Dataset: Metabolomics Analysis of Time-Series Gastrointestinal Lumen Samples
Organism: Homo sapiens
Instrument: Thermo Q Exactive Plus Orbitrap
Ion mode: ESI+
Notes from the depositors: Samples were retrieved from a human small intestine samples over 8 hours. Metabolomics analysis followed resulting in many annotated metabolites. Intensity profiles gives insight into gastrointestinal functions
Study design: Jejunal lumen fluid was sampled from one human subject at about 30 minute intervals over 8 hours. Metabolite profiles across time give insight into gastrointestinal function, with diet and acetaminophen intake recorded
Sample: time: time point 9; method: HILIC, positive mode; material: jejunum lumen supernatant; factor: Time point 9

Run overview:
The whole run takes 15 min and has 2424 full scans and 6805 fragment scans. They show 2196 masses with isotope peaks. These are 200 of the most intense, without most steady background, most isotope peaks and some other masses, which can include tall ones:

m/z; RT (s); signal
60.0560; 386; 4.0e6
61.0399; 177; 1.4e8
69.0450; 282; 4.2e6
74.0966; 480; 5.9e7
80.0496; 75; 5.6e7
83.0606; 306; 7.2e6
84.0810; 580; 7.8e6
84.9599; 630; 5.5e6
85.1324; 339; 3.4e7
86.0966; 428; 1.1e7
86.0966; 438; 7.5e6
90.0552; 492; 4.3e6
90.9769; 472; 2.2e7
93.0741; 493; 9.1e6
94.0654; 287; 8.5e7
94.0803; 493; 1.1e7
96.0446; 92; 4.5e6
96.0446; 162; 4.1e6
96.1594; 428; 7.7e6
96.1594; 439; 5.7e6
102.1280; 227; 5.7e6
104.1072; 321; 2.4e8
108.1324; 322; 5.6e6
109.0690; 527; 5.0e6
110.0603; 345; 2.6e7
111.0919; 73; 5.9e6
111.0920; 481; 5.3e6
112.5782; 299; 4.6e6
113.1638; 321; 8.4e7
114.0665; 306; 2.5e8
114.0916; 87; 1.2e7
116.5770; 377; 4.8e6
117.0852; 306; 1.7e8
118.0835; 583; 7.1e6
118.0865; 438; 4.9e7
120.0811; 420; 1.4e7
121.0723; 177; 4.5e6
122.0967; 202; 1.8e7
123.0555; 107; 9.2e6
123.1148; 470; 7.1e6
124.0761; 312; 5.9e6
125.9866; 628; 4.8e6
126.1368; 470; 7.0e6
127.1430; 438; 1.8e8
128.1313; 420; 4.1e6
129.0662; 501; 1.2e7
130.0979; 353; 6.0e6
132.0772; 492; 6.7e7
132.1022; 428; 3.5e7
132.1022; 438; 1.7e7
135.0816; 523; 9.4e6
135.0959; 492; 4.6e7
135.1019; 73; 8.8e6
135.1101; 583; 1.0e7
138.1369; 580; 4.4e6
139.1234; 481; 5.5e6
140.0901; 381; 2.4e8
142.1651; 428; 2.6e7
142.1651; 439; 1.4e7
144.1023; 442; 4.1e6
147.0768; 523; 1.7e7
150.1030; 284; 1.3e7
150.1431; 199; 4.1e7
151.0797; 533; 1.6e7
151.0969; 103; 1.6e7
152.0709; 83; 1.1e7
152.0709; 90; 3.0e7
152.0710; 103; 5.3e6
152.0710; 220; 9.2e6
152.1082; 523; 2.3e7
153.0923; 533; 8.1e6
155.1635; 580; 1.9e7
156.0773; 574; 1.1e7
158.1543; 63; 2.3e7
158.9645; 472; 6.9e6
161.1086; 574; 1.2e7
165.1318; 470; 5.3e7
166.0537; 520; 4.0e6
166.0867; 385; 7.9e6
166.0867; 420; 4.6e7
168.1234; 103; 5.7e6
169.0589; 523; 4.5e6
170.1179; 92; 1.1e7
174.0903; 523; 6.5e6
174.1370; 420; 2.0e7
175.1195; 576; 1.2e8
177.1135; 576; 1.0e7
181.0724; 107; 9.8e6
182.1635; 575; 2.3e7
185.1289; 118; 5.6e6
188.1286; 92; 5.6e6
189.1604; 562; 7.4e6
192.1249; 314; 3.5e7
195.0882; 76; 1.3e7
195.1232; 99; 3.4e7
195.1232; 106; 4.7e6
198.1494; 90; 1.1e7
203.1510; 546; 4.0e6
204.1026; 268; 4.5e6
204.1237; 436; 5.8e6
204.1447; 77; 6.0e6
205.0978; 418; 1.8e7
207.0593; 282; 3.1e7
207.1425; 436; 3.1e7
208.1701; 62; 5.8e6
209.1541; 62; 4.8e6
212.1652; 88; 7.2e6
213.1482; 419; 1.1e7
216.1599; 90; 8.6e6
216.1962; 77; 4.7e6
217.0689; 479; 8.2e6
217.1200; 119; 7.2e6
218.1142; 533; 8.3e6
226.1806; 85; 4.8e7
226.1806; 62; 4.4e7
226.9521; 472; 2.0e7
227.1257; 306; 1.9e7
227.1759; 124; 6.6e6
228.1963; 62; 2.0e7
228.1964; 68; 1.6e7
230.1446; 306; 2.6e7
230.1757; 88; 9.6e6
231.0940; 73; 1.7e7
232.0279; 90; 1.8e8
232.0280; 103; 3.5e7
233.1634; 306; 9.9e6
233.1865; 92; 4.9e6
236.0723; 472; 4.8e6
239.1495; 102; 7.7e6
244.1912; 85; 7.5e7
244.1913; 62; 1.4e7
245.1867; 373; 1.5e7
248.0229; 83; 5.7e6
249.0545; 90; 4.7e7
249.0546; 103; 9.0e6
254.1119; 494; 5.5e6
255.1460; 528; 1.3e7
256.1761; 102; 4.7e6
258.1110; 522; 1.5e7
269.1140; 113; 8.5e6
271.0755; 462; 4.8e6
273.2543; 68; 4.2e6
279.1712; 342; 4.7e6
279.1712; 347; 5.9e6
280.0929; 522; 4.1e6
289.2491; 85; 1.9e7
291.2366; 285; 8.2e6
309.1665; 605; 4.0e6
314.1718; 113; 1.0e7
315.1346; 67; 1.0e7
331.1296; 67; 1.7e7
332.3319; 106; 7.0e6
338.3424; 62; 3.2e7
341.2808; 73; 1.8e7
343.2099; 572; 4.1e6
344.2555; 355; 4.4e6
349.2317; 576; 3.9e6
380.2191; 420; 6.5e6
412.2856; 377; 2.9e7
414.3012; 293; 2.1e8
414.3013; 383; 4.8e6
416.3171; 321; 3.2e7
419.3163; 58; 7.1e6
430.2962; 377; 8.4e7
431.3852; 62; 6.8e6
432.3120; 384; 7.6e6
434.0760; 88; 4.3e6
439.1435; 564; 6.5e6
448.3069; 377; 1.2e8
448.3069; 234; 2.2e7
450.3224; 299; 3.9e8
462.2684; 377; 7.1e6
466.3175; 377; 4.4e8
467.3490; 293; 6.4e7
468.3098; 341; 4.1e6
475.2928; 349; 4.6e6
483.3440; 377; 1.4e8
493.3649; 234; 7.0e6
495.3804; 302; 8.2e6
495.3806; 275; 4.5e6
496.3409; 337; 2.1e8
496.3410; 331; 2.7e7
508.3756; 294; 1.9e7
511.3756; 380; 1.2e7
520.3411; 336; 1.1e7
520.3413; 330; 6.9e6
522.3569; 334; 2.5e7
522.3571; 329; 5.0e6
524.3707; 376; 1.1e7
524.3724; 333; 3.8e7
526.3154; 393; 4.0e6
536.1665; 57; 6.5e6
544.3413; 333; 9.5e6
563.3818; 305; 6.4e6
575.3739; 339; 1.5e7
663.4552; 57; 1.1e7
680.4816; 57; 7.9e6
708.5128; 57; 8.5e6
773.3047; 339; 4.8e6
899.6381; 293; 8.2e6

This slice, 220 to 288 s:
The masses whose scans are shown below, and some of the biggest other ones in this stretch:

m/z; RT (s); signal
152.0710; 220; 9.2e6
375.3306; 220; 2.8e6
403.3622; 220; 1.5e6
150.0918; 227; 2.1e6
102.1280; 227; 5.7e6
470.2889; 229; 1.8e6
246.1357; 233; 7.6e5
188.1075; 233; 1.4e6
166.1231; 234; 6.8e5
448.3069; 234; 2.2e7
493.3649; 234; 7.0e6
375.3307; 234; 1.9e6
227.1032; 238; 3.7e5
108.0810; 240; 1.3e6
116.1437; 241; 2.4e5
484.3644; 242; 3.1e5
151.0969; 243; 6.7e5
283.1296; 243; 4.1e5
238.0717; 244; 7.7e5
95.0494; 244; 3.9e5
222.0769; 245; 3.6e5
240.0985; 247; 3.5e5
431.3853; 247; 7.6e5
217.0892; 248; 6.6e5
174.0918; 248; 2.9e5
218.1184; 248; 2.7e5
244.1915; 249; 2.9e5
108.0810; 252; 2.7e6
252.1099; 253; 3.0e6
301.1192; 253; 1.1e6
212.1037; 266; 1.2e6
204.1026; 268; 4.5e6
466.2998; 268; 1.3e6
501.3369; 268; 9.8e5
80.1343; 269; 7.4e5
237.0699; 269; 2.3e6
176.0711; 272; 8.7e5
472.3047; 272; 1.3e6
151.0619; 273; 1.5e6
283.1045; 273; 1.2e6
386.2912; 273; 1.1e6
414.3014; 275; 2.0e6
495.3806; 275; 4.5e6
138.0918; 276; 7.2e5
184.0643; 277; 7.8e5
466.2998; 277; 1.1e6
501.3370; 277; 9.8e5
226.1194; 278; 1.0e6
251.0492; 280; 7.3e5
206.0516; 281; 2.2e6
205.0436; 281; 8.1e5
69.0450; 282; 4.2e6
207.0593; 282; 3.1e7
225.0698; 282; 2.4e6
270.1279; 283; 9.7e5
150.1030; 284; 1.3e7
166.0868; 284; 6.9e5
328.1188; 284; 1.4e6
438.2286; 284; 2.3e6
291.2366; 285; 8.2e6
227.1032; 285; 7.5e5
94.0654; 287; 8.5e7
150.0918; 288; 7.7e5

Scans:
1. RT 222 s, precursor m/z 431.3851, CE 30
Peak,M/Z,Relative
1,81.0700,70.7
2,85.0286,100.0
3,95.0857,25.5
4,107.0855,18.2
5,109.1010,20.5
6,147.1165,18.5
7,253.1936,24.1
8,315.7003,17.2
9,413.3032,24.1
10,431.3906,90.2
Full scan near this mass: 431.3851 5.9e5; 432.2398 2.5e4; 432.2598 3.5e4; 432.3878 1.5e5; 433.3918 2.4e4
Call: Small ions: 109.1010 C8H13+, 107.0855 C8H11+, 95.0857 C7H11+, 85.0286 C4H5O2+, 81.0700 C6H9+.

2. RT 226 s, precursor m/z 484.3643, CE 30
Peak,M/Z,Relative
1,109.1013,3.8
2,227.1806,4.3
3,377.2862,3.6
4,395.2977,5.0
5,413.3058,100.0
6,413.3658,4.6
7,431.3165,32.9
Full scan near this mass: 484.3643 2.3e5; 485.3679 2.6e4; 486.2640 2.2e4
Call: Likely formula C27H46O6 ([M+NH4]+, ion C27H50NO6+). Estimated probability 0.94.
Ranked candidates for C27H46O6 [M+NH4]+: CC(CCC(O)C(C)C(=O)O)C1CCC2C3C(O)CC4CC(O)CCC4(C)C3CC(O)C12C (0.24); CC(CCCC(CO)C(=O)O)C1CCC2C3C(O)CC4CC(O)CCC4(C)C3CC(O)C12C (0.13); CC(CC(O)CC(C)C1CCC2C3C(O)CC4CC(O)CCC4(C)C3CC(O)C12C)C(=O)O (0.04); CC(CCCC(C)C1CCC2C3C(O)CC4CC(O)C(O)CC4(C)C3CC(O)C12C)C(=O)O (0.03); not listed (0.56)
Peaks: m/z 227.1806 C17H23+; m/z 413.3058 C27H41O3+; m/z 431.3165 C27H43O4+ (loss of 2 H2O + NH3)

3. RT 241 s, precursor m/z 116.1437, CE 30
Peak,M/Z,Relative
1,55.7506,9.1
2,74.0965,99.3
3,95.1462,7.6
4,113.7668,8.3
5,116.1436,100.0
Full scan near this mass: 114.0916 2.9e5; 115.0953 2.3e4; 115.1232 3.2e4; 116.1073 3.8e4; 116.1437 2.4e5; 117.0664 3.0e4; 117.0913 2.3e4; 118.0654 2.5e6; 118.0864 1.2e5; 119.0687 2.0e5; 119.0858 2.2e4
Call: Likely formula C7H17N ([M+H]+, ion C7H18N+). A better scan would help confirm this. Estimated probability 0.92.
Ranked candidates for C7H17N [M+H]+: N,N-diethylpropan-2-amine, CCN(CC)C(C)C (0.09); CCCN(CC)CC (0.06); not listed (0.85)
Peaks: m/z 74.0965 C4H12N+ (loss of C3H6); m/z 116.1436 precursor

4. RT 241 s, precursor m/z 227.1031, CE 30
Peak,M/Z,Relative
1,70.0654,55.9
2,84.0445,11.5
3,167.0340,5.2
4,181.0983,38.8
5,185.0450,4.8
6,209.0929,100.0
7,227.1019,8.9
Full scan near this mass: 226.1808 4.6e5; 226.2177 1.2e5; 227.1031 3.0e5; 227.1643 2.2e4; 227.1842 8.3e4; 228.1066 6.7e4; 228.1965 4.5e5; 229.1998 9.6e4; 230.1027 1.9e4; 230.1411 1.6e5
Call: Likely formula C10H14N2O4 ([M+H]+, ion C10H15N2O4+). Estimated probability 0.98. Likely class: Carboxylic acids and derivatives.
Ranked candidates for C10H14N2O4 [M+H]+: Cyclo(Pro-Glu), O=C(O)CCC1NC(=O)C2CCCN2C1=O (0.57); PyroGlu-Pro, O=C1CCC(C(=O)N2CCCC2C(=O)O)N1 (0.04); O=C(O)C1CCC(=O)N1C(=O)C1CCCN1 (0.03); not listed (0.36)
Peaks: m/z 70.0654 C4H8N+; m/z 84.0445 C4H6NO+; m/z 167.0340 C8H7O4+ (loss of C2H8N2); m/z 181.0983 C9H13N2O2+ (loss of CH2O2); m/z 209.0929 C10H13N2O3+ (loss of H2O); m/z 227.1019 precursor

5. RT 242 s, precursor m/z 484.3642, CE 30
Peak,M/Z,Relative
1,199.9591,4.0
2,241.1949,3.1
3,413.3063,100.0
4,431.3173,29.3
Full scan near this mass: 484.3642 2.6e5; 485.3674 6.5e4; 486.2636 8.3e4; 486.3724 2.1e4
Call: Likely formula C27H46O6 ([M+NH4]+, ion C27H50NO6+). Estimated probability 0.95.
Ranked candidates for C27H46O6 [M+NH4]+: CC(CCC(O)C(C)C(=O)O)C1CCC2C3C(O)CC4CC(O)CCC4(C)C3CC(O)C12C (0.24); CC(CCCC(CO)C(=O)O)C1CCC2C3C(O)CC4CC(O)CCC4(C)C3CC(O)C12C (0.13); CC(CC(O)CC(C)C1CCC2C3C(O)CC4CC(O)CCC4(C)C3CC(O)C12C)C(=O)O (0.04); CC(CCCC(C)C1CCC2C3C(O)CC4CC(O)C(O)CC4(C)C3CC(O)C12C)C(=O)O (0.03); not listed (0.56)
Peaks: m/z 413.3063 C27H41O3+; m/z 431.3173 C27H43O4+ (loss of 2 H2O + NH3)

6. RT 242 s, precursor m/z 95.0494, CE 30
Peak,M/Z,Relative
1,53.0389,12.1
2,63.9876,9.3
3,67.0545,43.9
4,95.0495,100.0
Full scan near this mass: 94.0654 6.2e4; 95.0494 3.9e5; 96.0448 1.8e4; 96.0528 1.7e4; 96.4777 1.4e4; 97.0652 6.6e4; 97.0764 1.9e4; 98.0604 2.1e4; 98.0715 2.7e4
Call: Ion formula C6H7O+; adduct and structure open. Estimated probability 0.97.
Peaks: m/z 53.0389 C4H5+ (loss of C2H2O); m/z 67.0545 C5H7+ (loss of CO); m/z 95.0495 precursor

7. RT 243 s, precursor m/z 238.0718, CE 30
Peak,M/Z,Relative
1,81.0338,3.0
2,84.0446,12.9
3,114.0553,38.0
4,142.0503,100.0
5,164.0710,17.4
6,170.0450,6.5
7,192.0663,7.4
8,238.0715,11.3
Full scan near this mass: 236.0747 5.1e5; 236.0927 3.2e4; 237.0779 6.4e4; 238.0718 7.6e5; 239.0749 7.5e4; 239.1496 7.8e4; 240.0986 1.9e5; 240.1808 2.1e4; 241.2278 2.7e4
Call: Ion formula C11H12NO5+; adduct and structure open. Estimated probability 1.00. Likely class: Carboxylic acids and derivatives.
Peaks: m/z 84.0446 C4H6NO+; m/z 114.0553 C5H8NO2+; m/z 142.0503 C6H8NO3+ (loss of C5H4O2); m/z 164.0710 C9H10NO2+ (loss of C2H2O3); m/z 170.0450 C7H8NO4+ (loss of C4H4O); m/z 192.0663 C10H10NO3+ (loss of CH2O2); m/z 238.0715 precursor

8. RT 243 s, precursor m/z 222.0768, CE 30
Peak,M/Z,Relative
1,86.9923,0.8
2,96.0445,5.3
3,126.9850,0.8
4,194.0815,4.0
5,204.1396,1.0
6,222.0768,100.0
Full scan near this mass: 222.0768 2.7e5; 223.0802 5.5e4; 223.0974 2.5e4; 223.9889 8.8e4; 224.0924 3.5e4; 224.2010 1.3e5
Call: Best ion formula, uncertain: C11H12NO4+. Estimated probability 0.61.
Peaks: m/z 96.0445 C5H6NO+; m/z 194.0815 C10H12NO3+ (loss of CO); m/z 222.0768 precursor

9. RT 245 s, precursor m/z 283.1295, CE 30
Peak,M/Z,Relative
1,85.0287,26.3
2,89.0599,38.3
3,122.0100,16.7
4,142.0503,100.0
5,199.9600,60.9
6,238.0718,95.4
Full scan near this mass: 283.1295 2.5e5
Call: Ion formula C13H19N2O5+; adduct and structure open. A better scan would help confirm this. Estimated probability 0.92.
Peaks: m/z 85.0287 C4H5O2+; m/z 89.0599 C4H9O2+; m/z 142.0503 C6H8NO3+; m/z 238.0718 C11H12NO5+ (loss of C2H7N)

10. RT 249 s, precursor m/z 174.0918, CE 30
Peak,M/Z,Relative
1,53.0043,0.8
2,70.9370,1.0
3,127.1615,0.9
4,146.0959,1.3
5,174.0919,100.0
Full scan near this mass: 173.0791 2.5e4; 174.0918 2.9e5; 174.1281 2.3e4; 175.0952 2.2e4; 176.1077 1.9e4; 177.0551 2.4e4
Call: Best ion formula, uncertain: C11H12NO+. A better scan would help confirm this.

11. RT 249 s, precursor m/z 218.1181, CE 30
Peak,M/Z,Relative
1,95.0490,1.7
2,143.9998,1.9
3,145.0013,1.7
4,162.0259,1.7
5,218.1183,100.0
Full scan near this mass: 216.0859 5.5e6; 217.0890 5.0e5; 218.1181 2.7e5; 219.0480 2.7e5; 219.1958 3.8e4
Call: Best ion formula, uncertain: C13H16NO2+. A better scan would help confirm this.

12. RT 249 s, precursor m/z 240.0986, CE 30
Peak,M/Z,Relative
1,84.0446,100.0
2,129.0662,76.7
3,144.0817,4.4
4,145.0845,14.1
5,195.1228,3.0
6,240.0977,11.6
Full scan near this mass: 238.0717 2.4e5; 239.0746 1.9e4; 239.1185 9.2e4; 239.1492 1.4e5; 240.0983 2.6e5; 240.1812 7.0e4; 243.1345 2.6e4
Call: Ion formula C10H14N3O4+; adduct and structure open. Estimated probability 0.99. Likely class: Carboxylic acids and derivatives.
Peaks: m/z 84.0446 C4H6NO+; m/z 129.0662 C5H9N2O2+; m/z 240.0977 precursor

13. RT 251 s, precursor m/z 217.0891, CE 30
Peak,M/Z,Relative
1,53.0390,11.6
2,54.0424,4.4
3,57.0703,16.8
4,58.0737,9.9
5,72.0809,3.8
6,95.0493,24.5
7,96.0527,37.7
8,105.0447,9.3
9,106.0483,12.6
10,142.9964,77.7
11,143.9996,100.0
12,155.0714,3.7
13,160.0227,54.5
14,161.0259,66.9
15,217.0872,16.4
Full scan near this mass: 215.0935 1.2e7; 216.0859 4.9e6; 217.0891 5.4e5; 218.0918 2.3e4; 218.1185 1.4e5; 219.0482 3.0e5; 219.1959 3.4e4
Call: Likely magnesium adduct ion: MgC4H16N3O4Na+. Estimated probability 0.55.

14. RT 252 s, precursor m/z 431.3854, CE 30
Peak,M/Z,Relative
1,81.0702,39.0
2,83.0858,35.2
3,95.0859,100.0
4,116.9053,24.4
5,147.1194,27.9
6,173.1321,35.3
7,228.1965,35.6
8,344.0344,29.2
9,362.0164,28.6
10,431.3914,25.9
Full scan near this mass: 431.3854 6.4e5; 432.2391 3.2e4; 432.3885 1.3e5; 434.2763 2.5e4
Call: Best ion formula, uncertain: C24H51N2O4+. A better scan would help confirm this. Estimated probability 0.77.
Peaks: m/z 81.0702 C6H9+; m/z 83.0858 C6H11+; m/z 95.0859 C7H11+; m/z 173.1321 C13H17+; m/z 228.1965 C13H26NO2+

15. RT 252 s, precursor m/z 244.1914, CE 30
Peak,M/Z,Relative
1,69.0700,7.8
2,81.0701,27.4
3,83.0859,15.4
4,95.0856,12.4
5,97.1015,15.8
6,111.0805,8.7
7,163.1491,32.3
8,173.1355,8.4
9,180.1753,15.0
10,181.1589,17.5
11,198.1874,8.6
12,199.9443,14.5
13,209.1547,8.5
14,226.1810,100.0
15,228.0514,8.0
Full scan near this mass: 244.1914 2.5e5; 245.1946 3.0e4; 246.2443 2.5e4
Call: Ion formula C13H26NO3+; adduct and structure open. Estimated probability 1.00. Likely class: Fatty Acyls.
Peaks: m/z 69.0700 C5H9+; m/z 81.0701 C6H9+; m/z 83.0859 C6H11+; m/z 95.0856 C7H11+; m/z 97.1015 C7H13+; m/z 111.0805 C7H11O+; m/z 163.1491 C12H19+; m/z 180.1753 C12H22N+ (loss of CH2O2 + H2O); m/z 181.1589 C12H21O+ (loss of CH5NO2); m/z 209.1547 C13H21O2+ (loss of H2O + NH3); m/z 226.1810 C13H24NO2+ (loss of H2O)

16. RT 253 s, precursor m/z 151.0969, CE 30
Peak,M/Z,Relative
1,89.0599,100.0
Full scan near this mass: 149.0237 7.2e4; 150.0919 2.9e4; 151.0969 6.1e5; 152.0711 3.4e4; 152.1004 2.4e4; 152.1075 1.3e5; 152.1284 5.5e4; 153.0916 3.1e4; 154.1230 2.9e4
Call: Likely formula C6H14O4 ([M+H]+, ion C6H15O4+). Estimated probability 0.86. Likely class: Organooxygen compounds.
Ranked candidates for C6H14O4 [M+H]+: Triethylene glycol, OCCOCCOCCO (0.37); 1,2-bis(methoxymethoxy)ethane, COCOCCOCOC (0.04); not listed (0.59)
Peaks: m/z 89.0599 C4H9O2+ (loss of C2H6O2)

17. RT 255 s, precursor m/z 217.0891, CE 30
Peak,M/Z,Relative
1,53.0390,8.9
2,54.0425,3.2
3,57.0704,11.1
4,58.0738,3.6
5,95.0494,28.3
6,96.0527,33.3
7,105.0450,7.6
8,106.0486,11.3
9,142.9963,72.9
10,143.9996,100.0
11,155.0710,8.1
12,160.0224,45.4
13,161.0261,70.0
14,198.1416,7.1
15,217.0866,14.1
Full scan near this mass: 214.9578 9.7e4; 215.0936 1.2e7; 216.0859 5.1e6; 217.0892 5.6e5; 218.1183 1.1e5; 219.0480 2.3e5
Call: Likely magnesium adduct ion: MgC4H16N3O4Na+. Estimated probability 0.55.

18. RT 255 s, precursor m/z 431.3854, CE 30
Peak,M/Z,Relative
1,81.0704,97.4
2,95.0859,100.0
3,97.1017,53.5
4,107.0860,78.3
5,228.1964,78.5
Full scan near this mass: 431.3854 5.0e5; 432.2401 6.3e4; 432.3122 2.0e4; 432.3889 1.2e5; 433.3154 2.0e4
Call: Best ion formula, uncertain: C24H51N2O4+. Estimated probability 0.78.
Peaks: m/z 81.0704 C6H9+; m/z 95.0859 C7H11+; m/z 97.1017 C7H13+; m/z 107.0860 C8H11+; m/z 228.1964 C13H26NO2+

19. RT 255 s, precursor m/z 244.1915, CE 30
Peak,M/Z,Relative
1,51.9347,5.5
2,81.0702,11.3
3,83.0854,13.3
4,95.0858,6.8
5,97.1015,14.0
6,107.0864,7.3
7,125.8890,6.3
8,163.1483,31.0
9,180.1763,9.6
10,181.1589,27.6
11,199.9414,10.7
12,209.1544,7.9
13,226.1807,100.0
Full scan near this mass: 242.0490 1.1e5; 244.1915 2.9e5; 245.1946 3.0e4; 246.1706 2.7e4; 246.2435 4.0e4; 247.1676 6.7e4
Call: Likely formula C13H25NO3 ([M+H]+, ion C13H26NO3+). Estimated probability 0.95. Likely class: Fatty Acyls.
Ranked candidates for C13H25NO3 [M+H]+: 12-formamidododecanoic acid, O=CNCCCCCCCCCCCC(=O)O (0.16); N-Undecanoylglycine, CCCCCCCCCCC(=O)NCC(=O)O (0.09); 13-amino-13-oxotridecanoic acid, NC(=O)CCCCCCCCCCCC(=O)O (in silico) (0.03); not listed (0.72)
Peaks: m/z 81.0702 C6H9+; m/z 83.0854 C6H11+; m/z 95.0858 C7H11+; m/z 97.1015 C7H13+; m/z 107.0864 C8H11+; m/z 163.1483 C12H19+; m/z 181.1589 C12H21O+ (loss of CH5NO2); m/z 209.1544 C13H21O2+ (loss of H2O + NH3); m/z 226.1807 C13H24NO2+ (loss of H2O)

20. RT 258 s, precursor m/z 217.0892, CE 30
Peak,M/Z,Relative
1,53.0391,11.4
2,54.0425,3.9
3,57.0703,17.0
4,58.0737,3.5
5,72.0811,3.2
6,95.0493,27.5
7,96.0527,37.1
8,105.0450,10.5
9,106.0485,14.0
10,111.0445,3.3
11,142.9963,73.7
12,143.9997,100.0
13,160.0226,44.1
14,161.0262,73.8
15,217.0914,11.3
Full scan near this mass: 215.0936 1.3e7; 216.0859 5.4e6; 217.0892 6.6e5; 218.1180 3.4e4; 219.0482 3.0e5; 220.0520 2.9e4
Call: Likely magnesium adduct ion: MgC4H16N3O4Na+. Estimated probability 0.55.

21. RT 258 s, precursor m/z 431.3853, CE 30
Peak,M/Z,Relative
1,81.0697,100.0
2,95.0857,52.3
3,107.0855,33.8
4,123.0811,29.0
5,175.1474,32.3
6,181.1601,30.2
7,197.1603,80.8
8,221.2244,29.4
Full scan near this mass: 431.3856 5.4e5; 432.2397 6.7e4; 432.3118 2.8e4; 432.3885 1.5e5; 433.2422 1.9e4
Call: Best ion formula, uncertain: C24H51N2O4+. A better scan would help confirm this. Estimated probability 0.77.
Peaks: m/z 81.0697 C6H9+; m/z 95.0857 C7H11+; m/z 107.0855 C8H11+; m/z 123.0811 C8H11O+; m/z 181.1601 C12H21O+

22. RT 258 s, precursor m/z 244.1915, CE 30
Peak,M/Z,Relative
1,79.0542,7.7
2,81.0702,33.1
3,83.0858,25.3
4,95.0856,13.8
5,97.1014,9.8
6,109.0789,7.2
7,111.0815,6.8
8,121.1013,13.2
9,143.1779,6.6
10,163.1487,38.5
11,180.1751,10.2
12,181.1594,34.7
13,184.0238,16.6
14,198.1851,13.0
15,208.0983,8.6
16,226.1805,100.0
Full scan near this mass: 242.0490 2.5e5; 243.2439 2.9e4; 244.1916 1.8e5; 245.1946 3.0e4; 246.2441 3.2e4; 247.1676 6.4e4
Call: Likely formula C13H25NO3 ([M+H]+, ion C13H26NO3+). Estimated probability 0.94. Likely class: Fatty Acyls.
Ranked candidates for C13H25NO3 [M+H]+: 12-formamidododecanoic acid, O=CNCCCCCCCCCCCC(=O)O (0.16); N-Undecanoylglycine, CCCCCCCCCCC(=O)NCC(=O)O (0.09); 13-amino-13-oxotridecanoic acid, NC(=O)CCCCCCCCCCCC(=O)O (in silico) (0.03); not listed (0.72)
Peaks: m/z 79.0542 C6H7+; m/z 81.0702 C6H9+; m/z 83.0858 C6H11+; m/z 95.0856 C7H11+; m/z 97.1014 C7H13+; m/z 111.0815 C7H11O+; m/z 121.1013 C9H13+; m/z 163.1487 C12H19+; m/z 180.1751 C12H22N+ (loss of CH2O2 + H2O); m/z 181.1594 C12H21O+ (loss of CH5NO2); m/z 198.1851 C12H24NO+ (loss of CH2O2); m/z 226.1805 C13H24NO2+ (loss of H2O)

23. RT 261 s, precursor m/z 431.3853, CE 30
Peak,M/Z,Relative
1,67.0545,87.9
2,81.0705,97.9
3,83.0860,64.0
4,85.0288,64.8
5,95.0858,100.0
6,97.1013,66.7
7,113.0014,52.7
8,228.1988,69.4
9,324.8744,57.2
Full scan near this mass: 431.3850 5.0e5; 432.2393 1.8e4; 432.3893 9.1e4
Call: Best ion formula, uncertain: C24H51N2O4+. A better scan would help confirm this. Estimated probability 0.77.
Peaks: m/z 67.0545 C5H7+; m/z 81.0705 C6H9+; m/z 83.0860 C6H11+; m/z 85.0288 C4H5O2+; m/z 95.0858 C7H11+; m/z 97.1013 C7H13+

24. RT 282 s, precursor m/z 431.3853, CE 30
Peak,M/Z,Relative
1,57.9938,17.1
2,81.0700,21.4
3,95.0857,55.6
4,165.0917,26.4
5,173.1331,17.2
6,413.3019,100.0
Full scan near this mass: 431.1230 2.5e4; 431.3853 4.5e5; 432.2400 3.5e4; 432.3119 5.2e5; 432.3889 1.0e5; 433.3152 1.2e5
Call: Small ions: 173.1331 C13H17+, 165.0917 C10H13O2+, 95.0857 C7H11+, 81.0700 C6H9+.

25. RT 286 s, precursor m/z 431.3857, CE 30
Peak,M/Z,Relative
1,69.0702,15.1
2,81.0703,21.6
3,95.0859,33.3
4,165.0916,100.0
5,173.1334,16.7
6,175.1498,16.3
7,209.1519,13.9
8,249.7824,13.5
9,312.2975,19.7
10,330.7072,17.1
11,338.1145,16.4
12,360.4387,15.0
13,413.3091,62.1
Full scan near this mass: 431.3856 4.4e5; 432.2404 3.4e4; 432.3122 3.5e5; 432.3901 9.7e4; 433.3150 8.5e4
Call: Small ions: 173.1334 C13H17+, 165.0916 C10H13O2+, 95.0859 C7H11+, 81.0703 C6H9+, 69.0702 C5H9+.

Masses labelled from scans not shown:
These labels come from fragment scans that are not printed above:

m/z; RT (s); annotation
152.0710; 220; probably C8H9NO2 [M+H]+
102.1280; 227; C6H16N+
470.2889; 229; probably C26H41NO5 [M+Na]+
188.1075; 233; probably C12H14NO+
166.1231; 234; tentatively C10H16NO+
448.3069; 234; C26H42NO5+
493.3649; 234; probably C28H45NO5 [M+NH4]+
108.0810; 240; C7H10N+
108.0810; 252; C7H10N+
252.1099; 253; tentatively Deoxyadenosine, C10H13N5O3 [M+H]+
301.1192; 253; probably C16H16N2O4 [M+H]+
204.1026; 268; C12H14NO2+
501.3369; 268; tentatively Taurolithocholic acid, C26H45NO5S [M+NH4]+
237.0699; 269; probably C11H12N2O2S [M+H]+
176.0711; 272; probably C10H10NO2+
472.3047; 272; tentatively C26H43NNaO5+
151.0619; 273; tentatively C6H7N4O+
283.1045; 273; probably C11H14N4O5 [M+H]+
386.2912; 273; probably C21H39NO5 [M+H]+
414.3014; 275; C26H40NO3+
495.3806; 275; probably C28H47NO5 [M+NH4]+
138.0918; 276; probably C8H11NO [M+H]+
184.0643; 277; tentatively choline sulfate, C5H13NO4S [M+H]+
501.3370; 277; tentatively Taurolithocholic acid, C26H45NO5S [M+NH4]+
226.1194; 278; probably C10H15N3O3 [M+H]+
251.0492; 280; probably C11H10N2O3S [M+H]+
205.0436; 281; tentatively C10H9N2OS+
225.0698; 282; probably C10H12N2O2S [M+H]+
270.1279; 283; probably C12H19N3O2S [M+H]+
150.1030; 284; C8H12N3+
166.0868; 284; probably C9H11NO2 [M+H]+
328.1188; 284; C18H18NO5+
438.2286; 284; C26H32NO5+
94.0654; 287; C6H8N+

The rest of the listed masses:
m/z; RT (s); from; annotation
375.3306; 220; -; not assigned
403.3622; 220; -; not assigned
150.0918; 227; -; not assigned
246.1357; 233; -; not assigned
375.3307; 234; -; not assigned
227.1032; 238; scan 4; probably C10H14N2O4 [M+H]+
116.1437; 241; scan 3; probably C7H17N [M+H]+
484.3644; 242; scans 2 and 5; probably C27H46O6 [M+NH4]+
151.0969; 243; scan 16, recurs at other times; probably C6H14O4 [M+H]+ (perhaps background, or a peak's tail)
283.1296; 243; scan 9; probably C13H19N2O5+
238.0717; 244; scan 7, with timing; C11H12NO5+, probably an in-source fragment of the molecule that gives 283.1296 (C13H19N2O5+)
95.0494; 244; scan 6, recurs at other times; C6H7O+ (perhaps background, or a peak's tail)
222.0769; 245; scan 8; tentatively C11H12NO4+
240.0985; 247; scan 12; C10H14N3O4+
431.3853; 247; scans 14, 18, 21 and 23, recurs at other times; tentatively C24H51N2O4+ (perhaps background, or a peak's tail)
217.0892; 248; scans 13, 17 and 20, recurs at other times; probably a magnesium adduct ion (perhaps background, or a peak's tail)
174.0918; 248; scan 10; tentatively C11H12NO+
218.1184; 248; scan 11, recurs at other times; tentatively C13H16NO2+ (perhaps background, or a peak's tail)
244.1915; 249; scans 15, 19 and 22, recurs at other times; probably C13H25NO3 [M+H]+ (perhaps background, or a peak's tail)
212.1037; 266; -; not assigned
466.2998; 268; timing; probably [M+H-H2O]+ of the molecule that gives 501.3369 (tentatively Taurolithocholic acid)
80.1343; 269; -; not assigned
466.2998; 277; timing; probably [M+H-H2O]+ of the molecule that gives 501.3370 (tentatively Taurolithocholic acid)
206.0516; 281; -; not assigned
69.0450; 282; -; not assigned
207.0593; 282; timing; probably [M+H-H2O]+ of the molecule that gives 225.0698 (C10H12N2O2S)
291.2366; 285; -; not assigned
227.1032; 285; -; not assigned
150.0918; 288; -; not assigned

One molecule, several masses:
- At 268 s, 2 masses probably come from one molecule, tentatively Taurolithocholic acid (C26H45NO5S): 501.3369 [M+NH4]+ and 466.2998 [M+H-H2O]+.
- At 277 s, 2 masses probably come from one molecule, tentatively Taurolithocholic acid (C26H45NO5S): 501.3370 [M+NH4]+ and 466.2998 [M+H-H2O]+.
- At 282 s, 2 masses probably come from one molecule, C10H12N2O2S: 225.0698 [M+H]+ and 207.0593 [M+H-H2O]+.